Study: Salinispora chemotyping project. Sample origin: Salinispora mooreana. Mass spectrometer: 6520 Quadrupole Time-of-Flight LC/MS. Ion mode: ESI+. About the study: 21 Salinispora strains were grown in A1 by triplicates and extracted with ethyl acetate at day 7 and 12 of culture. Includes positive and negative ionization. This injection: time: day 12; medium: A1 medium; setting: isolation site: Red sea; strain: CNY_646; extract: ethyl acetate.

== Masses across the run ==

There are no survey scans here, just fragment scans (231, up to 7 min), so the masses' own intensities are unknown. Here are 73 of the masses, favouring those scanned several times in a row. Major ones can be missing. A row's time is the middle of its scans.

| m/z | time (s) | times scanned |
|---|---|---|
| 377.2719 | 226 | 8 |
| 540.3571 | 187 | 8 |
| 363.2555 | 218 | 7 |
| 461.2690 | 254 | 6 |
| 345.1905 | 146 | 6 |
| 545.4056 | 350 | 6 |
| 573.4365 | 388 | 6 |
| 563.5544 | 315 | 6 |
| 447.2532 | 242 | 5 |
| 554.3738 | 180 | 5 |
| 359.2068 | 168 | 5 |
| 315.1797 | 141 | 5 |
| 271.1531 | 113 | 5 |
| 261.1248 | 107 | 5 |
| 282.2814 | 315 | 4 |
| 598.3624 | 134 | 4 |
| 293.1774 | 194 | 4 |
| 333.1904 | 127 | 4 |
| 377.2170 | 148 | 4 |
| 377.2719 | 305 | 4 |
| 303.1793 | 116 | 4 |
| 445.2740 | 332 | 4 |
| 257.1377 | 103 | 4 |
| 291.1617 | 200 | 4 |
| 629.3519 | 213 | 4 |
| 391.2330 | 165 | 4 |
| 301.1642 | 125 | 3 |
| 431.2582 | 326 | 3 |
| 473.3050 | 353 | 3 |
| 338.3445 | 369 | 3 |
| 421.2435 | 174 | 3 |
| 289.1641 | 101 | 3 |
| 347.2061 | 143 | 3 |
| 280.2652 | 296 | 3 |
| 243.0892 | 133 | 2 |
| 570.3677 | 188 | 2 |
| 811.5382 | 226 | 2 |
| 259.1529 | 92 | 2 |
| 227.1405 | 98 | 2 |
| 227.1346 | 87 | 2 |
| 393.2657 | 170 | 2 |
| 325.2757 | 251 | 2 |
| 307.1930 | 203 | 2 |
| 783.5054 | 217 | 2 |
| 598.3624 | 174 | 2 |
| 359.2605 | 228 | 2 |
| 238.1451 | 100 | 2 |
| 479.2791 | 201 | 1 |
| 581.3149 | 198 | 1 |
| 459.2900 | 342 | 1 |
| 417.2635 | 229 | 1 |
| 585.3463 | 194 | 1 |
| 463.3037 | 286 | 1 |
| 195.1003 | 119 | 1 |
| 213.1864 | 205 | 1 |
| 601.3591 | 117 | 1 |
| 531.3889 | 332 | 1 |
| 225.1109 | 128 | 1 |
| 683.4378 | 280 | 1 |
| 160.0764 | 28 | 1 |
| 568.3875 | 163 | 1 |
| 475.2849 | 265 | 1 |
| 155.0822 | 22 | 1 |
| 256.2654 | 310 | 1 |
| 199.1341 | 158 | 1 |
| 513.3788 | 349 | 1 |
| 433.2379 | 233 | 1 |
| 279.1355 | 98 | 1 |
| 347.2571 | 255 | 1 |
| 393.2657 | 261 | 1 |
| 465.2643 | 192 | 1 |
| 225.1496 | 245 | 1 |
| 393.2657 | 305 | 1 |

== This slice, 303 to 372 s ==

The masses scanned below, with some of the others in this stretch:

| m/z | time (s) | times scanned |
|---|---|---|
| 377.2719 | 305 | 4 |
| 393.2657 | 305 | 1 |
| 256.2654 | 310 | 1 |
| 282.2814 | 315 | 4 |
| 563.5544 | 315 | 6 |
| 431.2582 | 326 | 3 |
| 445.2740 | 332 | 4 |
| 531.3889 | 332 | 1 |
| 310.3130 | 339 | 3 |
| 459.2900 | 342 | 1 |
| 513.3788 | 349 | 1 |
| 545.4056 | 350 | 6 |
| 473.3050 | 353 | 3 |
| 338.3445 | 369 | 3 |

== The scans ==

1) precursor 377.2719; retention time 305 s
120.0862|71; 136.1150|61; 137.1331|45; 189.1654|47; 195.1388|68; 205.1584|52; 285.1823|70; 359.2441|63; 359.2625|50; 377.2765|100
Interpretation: Fragments with one fitting formula: 137.1331 C10H17+.

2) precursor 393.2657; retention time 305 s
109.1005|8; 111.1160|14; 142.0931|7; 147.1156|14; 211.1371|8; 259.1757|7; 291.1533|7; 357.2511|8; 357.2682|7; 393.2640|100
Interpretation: Fragments with one fitting formula: 111.1160 C8H15+, 109.1005 C8H13+.

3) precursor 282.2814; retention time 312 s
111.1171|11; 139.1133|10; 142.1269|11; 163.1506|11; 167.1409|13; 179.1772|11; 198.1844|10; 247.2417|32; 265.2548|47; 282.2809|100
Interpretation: Composition C18H36NO+; not identified further. A better scan would help confirm this.

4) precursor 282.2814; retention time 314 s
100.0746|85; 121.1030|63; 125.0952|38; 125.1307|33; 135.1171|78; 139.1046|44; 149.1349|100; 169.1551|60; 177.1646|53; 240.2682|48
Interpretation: Ion formula probably C18H36NO+. Some main peaks are unassigned, so the spectrum may be mixed.

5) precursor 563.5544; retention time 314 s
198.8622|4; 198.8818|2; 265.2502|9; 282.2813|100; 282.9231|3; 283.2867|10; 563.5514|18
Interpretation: Composition C36H71N2O2+; not identified further. A better scan would help confirm this.

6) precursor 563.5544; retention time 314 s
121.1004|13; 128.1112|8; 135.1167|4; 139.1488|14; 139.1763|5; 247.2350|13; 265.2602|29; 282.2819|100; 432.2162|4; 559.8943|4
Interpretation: Composition C36H71N2O2+; not identified further. A better scan would help confirm this.

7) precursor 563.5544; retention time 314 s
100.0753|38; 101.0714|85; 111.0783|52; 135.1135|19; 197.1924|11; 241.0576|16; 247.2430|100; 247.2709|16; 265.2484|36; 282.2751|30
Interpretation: Composition C36H71N2O2+; not identified further. A better scan would help confirm this. Confidence 0.95.
Annotated peaks: 100.0753 C5H10NO+ | 101.0714 C4H9N2O+ | 135.1135 C5H15N2O2+ | 247.2430 C18H31+

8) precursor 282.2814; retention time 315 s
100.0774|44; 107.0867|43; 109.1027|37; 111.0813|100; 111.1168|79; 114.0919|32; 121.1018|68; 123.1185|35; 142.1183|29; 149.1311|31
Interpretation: Composition C18H36NO+; not identified further. Confidence 1.00.
Annotated peaks: 111.0813 C7H11O+ | 111.1168 C8H15+ | 114.0919 C6H12NO+ | 121.1018 C9H13+ | 149.1311 C11H17+

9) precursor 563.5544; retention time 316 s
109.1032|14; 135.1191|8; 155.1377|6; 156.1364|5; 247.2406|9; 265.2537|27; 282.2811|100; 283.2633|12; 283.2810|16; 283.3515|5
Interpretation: Composition C36H71N2O2+; not identified further. A better scan would help confirm this.

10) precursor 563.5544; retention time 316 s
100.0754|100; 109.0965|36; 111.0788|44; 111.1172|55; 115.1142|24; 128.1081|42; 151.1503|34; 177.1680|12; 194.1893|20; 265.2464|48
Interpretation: Composition C36H71N2O2+; not identified further. A better scan would help confirm this.

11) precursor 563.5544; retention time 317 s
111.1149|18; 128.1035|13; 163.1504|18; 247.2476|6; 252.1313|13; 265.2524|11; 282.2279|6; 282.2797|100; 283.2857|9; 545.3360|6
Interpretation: Composition C36H71N2O2+; not identified further. A better scan would help confirm this. Confidence 0.97.
Annotated peaks: 265.2524 C18H33O+ | 282.2797 C18H36NO+

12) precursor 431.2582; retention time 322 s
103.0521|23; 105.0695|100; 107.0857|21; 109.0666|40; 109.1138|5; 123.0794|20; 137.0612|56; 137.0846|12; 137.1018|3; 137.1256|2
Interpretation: Likely formula C22H39O6P ([M+H]+, ion C22H40O6P+). A better scan would help confirm this. Confidence 0.71.
Annotated peaks: 105.0695 C8H9+ | 107.0857 C8H11+ | 123.0794 C8H11O+
Ranked candidates for C22H39O6P [M+H]+: Salinipostin H, CCCCCCCCCCCCCOP1(=O)OCC2COC(=O)C2=C(CCC)O1: 0.30 | something else: 0.70

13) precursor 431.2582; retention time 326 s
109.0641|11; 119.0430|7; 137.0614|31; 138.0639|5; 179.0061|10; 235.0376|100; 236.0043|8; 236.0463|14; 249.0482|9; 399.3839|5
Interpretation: Ion formula probably C22H40O6P+. A better scan would help confirm this.

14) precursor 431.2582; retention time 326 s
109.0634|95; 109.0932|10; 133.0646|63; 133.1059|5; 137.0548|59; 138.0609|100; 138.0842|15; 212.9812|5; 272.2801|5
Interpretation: Ion formula probably C22H40O6P+. A better scan would help confirm this. Some main peaks are unassigned, so the spectrum may be mixed.

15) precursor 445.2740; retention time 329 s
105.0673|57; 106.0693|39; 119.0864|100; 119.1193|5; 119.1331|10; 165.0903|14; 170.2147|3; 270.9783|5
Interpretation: Likely formula C23H41O6P ([M+H]+, ion C23H42O6P+). A better scan would help confirm this. Confidence 0.74.
Annotated peaks: 119.0864 C9H11+ | 165.0903 C10H13O2+
Ranked candidates for C23H41O6P [M+H]+: Salinipostin E, CCCCCCCCCCCCCOP1(=O)OCC2COC(=O)C2=C(CC(C)C)O1: 0.25 | Salinipostin C, CCCCCCCCCCCCCOP1(=O)OCC2COC(=O)C2=C(CCCC)O1: 0.19 | something else: 0.56

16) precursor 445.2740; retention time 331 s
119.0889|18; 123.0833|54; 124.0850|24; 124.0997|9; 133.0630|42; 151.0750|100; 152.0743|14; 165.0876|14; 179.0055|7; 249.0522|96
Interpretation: Tentatively Salinipostin G, CCCCCCCCCCCCCCOP1(=O)OCC2COC(=O)C2=C(CCC)O1 or a related isomer (C23H41O6P, [M+H]+). Confidence 0.60. Likely class: Lactones.
Annotated peaks: 151.0750 C9H11O2+ | 249.0522 C9H14O6P+

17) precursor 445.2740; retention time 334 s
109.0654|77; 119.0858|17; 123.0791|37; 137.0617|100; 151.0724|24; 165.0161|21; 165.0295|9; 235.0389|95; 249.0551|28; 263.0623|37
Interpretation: Ion formula probably C23H42O6P+.

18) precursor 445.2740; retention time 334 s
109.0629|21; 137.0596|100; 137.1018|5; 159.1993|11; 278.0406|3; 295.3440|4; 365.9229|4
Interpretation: Likely formula C23H41O6P ([M+H]+, ion C23H42O6P+). A better scan would help confirm this. Confidence 0.70.
Annotated peaks: 137.0596 C8H9O2+
Ranked candidates for C23H41O6P [M+H]+: Salinipostin E, CCCCCCCCCCCCCOP1(=O)OCC2COC(=O)C2=C(CC(C)C)O1: 0.21 | Salinipostin C, CCCCCCCCCCCCCOP1(=O)OCC2COC(=O)C2=C(CCCC)O1: 0.15 | Cyclipostin P, CCCCCCCCCCCCCCCCOP1(=O)OCC2COC(=O)C2=C(C)O1: 0.03 | something else: 0.61

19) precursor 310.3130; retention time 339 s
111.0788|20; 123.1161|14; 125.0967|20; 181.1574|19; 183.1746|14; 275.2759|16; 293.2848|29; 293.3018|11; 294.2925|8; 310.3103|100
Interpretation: Likely formula C20H39NO ([M+H]+, ion C20H40NO+). A better scan would help confirm this. Confidence 0.82.
Annotated peaks: 123.1161 C9H15+ | 125.0967 C8H13O+ | 181.1574 C12H21O+ | 183.1746 C12H23O+ | 293.2848 C20H37O+ (NH3 lost) | 310.3103 precursor

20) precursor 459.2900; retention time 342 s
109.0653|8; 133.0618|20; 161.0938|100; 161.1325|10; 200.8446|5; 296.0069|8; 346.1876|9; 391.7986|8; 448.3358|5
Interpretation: Ion formula probably C24H44O6P+. A better scan would help confirm this. Some main peaks are unassigned, so the spectrum may be mixed.

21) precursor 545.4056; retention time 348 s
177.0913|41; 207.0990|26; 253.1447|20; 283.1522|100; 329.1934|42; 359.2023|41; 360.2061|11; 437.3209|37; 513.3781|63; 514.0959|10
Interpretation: Likely formula C26H52N6O6 ([M+H]+, ion C26H53N6O6+). A better scan would help confirm this. Confidence 0.75.
Annotated peaks: 177.0913 C11H13O2+ | 207.0990 C8H11N6O+ | 359.2023 C14H27N6O5+ | 513.3781 C25H49N6O5+ (CH4O lost)
Ranked candidates for C26H52N6O6 [M+H]+: CCCCCCCCCCCCOCN(COC)c1nc(N(COC)COC)nc(N(COC)COC)n1 (in silico): 0.16 | something else: 0.84

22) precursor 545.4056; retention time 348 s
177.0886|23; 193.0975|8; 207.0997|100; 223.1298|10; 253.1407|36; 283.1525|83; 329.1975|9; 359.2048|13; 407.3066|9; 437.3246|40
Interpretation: Likely formula C26H52N6O6 ([M+H]+, ion C26H53N6O6+). Confidence 0.79.
Annotated peaks: 177.0886 C7H9N6+ | 193.0975 C10H13N2O2+ | 329.1975 C17H29O6+ | 359.2048 C14H27N6O5+ | 437.3246 C24H43N3O4+•
Ranked candidates for C26H52N6O6 [M+H]+: CCCCCCCCCCCCOCN(COC)c1nc(N(COC)COC)nc(N(COC)COC)n1 (in silico): 0.22 | something else: 0.78

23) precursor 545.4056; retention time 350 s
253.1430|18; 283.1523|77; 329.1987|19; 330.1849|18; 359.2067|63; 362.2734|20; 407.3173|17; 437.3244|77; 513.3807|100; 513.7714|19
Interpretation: Likely formula C26H52N6O6 ([M+H]+, ion C26H53N6O6+). A better scan would help confirm this. Confidence 0.75.
Annotated peaks: 359.2067 C16H29N3O6+• | 362.2734 C16H36N5O4+ | 437.3244 C24H43N3O4+•
Ranked candidates for C26H52N6O6 [M+H]+: CCCCCCCCCCCCOCN(COC)c1nc(N(COC)COC)nc(N(COC)COC)n1 (in silico): 0.16 | something else: 0.84

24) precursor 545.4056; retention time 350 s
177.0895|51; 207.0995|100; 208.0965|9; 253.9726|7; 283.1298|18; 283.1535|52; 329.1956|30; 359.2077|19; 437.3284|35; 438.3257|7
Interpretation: Likely formula C26H52N6O6 ([M+H]+, ion C26H53N6O6+). Confidence 0.78.
Annotated peaks: 207.0995 C8H11N6O+ | 208.0965 C11H14NO3+ | 329.1956 C17H29O6+ | 438.3257 C19H44N5O6+
Ranked candidates for C26H52N6O6 [M+H]+: CCCCCCCCCCCCOCN(COC)c1nc(N(COC)COC)nc(N(COC)COC)n1 (in silico): 0.22 | something else: 0.78

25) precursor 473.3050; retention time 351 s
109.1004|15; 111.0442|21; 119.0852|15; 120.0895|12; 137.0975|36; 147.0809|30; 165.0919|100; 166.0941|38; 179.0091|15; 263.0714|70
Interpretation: Likely Salinipostin A, CCCCCCCCCCCCCCCOP1(=O)OCC2COC(=O)C2=C(CCCC)O1 or a close isomer (C25H45O6P, [M+H]+). Confidence 0.70.
Annotated peaks: 109.1004 C8H13+ | 111.0442 C6H7O2+ | 119.0852 C9H11+ | 147.0809 C10H11O+ | 165.0919 C10H13O2+ | 179.0091 C5H8O5P+

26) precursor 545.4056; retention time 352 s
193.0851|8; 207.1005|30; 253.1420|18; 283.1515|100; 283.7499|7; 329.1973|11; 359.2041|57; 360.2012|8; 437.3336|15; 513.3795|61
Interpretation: Likely formula C26H52N6O6 ([M+H]+, ion C26H53N6O6+). Confidence 0.75.
Annotated peaks: 193.0851 C11H13O3+ | 207.1005 C12H15O3+ | 329.1973 C17H29O6+ | 359.2041 C14H27N6O5+
Ranked candidates for C26H52N6O6 [M+H]+: CCCCCCCCCCCCOCN(COC)c1nc(N(COC)COC)nc(N(COC)COC)n1 (in silico): 0.21 | something else: 0.79

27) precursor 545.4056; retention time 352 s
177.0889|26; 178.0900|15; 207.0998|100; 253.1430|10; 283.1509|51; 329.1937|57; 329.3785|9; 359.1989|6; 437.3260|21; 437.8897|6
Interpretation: Likely formula C26H52N6O6 ([M+H]+, ion C26H53N6O6+). Confidence 0.79.
Annotated peaks: 177.0889 C7H9N6+ | 283.1509 C11H19N6O3+ | 437.3260 C24H43N3O4+•
Ranked candidates for C26H52N6O6 [M+H]+: CCCCCCCCCCCCOCN(COC)c1nc(N(COC)COC)nc(N(COC)COC)n1 (in silico): 0.22 | something else: 0.78

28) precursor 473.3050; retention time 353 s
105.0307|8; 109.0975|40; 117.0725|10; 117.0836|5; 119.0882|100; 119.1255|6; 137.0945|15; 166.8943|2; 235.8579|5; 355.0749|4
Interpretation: Ion formula probably C25H46O6P+. A better scan would help confirm this. Some main peaks are unassigned, so the spectrum may be mixed.

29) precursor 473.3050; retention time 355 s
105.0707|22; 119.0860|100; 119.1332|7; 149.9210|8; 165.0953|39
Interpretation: Tentatively Salinipostin A, CCCCCCCCCCCCCCCOP1(=O)OCC2COC(=O)C2=C(CCCC)O1 or a related isomer (C25H45O6P, [M+H]+). A better scan would help confirm this. Confidence 0.51.
Annotated peaks: 105.0707 C8H9+ | 119.0860 C9H11+
Ranked candidates for C25H45O6P [M+H]+: Salinipostin A, CCCCCCCCCCCCCCCOP1(=O)OCC2COC(=O)C2=C(CCCC)O1: 0.25 | something else: 0.75

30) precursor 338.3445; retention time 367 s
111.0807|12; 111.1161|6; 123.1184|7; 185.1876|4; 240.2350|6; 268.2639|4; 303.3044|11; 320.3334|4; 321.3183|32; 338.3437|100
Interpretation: Ion formula probably C22H44NO+.

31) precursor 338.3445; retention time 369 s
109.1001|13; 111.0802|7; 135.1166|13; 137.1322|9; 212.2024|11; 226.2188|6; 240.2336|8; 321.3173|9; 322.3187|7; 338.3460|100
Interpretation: Losses from the precursor: NH3 to 321.3173. Fragments with one fitting formula: 137.1322 C10H17+, 135.1166 C10H15+.

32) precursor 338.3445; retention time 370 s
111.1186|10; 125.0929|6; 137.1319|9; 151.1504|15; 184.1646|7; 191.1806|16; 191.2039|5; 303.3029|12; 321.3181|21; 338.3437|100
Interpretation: Ion formula probably C22H44NO+.

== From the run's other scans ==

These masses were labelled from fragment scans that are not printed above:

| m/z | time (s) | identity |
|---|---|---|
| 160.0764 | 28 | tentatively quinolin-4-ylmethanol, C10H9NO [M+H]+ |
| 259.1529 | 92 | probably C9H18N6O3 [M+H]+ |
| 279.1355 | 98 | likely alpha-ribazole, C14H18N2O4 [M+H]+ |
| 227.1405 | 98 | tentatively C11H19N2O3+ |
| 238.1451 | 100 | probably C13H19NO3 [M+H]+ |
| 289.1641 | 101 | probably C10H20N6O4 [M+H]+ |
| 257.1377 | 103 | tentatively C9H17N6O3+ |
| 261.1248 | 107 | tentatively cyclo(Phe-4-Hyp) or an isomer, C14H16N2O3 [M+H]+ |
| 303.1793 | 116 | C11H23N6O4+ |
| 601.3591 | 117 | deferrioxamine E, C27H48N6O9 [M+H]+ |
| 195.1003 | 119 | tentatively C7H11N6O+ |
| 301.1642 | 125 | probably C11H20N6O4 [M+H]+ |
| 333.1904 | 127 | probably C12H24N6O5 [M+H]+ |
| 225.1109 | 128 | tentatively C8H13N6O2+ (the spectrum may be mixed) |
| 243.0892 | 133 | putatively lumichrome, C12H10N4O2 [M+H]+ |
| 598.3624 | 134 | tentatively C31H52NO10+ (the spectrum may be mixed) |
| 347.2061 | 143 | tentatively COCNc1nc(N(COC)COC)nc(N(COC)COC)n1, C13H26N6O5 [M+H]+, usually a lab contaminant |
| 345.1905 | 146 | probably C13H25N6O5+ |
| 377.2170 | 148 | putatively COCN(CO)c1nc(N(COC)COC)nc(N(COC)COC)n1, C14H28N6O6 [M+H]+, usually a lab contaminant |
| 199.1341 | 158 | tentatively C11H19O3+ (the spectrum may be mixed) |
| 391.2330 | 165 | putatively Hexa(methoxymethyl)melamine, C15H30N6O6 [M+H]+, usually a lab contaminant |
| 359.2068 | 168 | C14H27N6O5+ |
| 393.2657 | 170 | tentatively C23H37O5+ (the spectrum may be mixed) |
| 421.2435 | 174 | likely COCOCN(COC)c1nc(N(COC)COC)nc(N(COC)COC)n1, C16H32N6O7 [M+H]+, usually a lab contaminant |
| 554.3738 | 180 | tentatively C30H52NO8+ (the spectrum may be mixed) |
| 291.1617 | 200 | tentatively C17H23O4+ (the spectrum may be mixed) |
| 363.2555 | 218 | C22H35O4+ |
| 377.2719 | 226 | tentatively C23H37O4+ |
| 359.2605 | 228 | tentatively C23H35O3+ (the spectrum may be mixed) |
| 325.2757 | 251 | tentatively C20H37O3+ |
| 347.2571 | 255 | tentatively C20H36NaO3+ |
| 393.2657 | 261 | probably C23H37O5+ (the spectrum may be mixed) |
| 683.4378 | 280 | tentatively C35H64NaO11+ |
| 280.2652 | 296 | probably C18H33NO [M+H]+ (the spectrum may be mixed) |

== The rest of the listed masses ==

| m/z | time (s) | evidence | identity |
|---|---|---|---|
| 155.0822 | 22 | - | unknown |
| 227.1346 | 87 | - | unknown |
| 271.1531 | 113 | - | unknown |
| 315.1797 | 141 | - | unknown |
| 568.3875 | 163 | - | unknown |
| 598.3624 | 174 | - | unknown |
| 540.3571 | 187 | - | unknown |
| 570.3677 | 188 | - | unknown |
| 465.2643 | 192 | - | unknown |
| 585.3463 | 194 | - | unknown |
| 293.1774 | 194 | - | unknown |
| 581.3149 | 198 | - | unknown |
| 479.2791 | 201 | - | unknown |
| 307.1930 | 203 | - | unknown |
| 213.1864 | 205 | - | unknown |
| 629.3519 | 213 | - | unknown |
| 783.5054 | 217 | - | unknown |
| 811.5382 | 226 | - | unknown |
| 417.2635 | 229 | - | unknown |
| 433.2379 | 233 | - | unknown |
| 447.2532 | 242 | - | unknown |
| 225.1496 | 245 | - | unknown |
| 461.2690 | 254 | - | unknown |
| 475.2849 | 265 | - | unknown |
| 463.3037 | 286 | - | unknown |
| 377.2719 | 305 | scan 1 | unknown |
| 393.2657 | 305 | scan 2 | unknown |
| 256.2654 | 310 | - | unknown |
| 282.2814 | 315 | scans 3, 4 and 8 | probably C18H36NO+ |
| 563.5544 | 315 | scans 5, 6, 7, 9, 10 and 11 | probably C36H71N2O2+ |
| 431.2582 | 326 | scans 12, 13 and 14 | probably C22H39O6P [M+H]+ |
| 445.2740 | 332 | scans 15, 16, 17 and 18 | tentatively Salinipostin G or an isomer, C23H41O6P [M+H]+ |
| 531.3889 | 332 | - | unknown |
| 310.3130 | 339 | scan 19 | probably C20H39NO [M+H]+ |
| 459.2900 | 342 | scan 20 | tentatively C24H44O6P+ (the spectrum may be mixed) |
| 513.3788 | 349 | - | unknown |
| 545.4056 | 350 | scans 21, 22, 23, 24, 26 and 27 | probably C26H52N6O6 [M+H]+ |
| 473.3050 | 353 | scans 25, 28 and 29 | likely Salinipostin A or an isomer, C25H45O6P [M+H]+ |
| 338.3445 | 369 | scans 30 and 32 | tentatively C22H44NO+ |
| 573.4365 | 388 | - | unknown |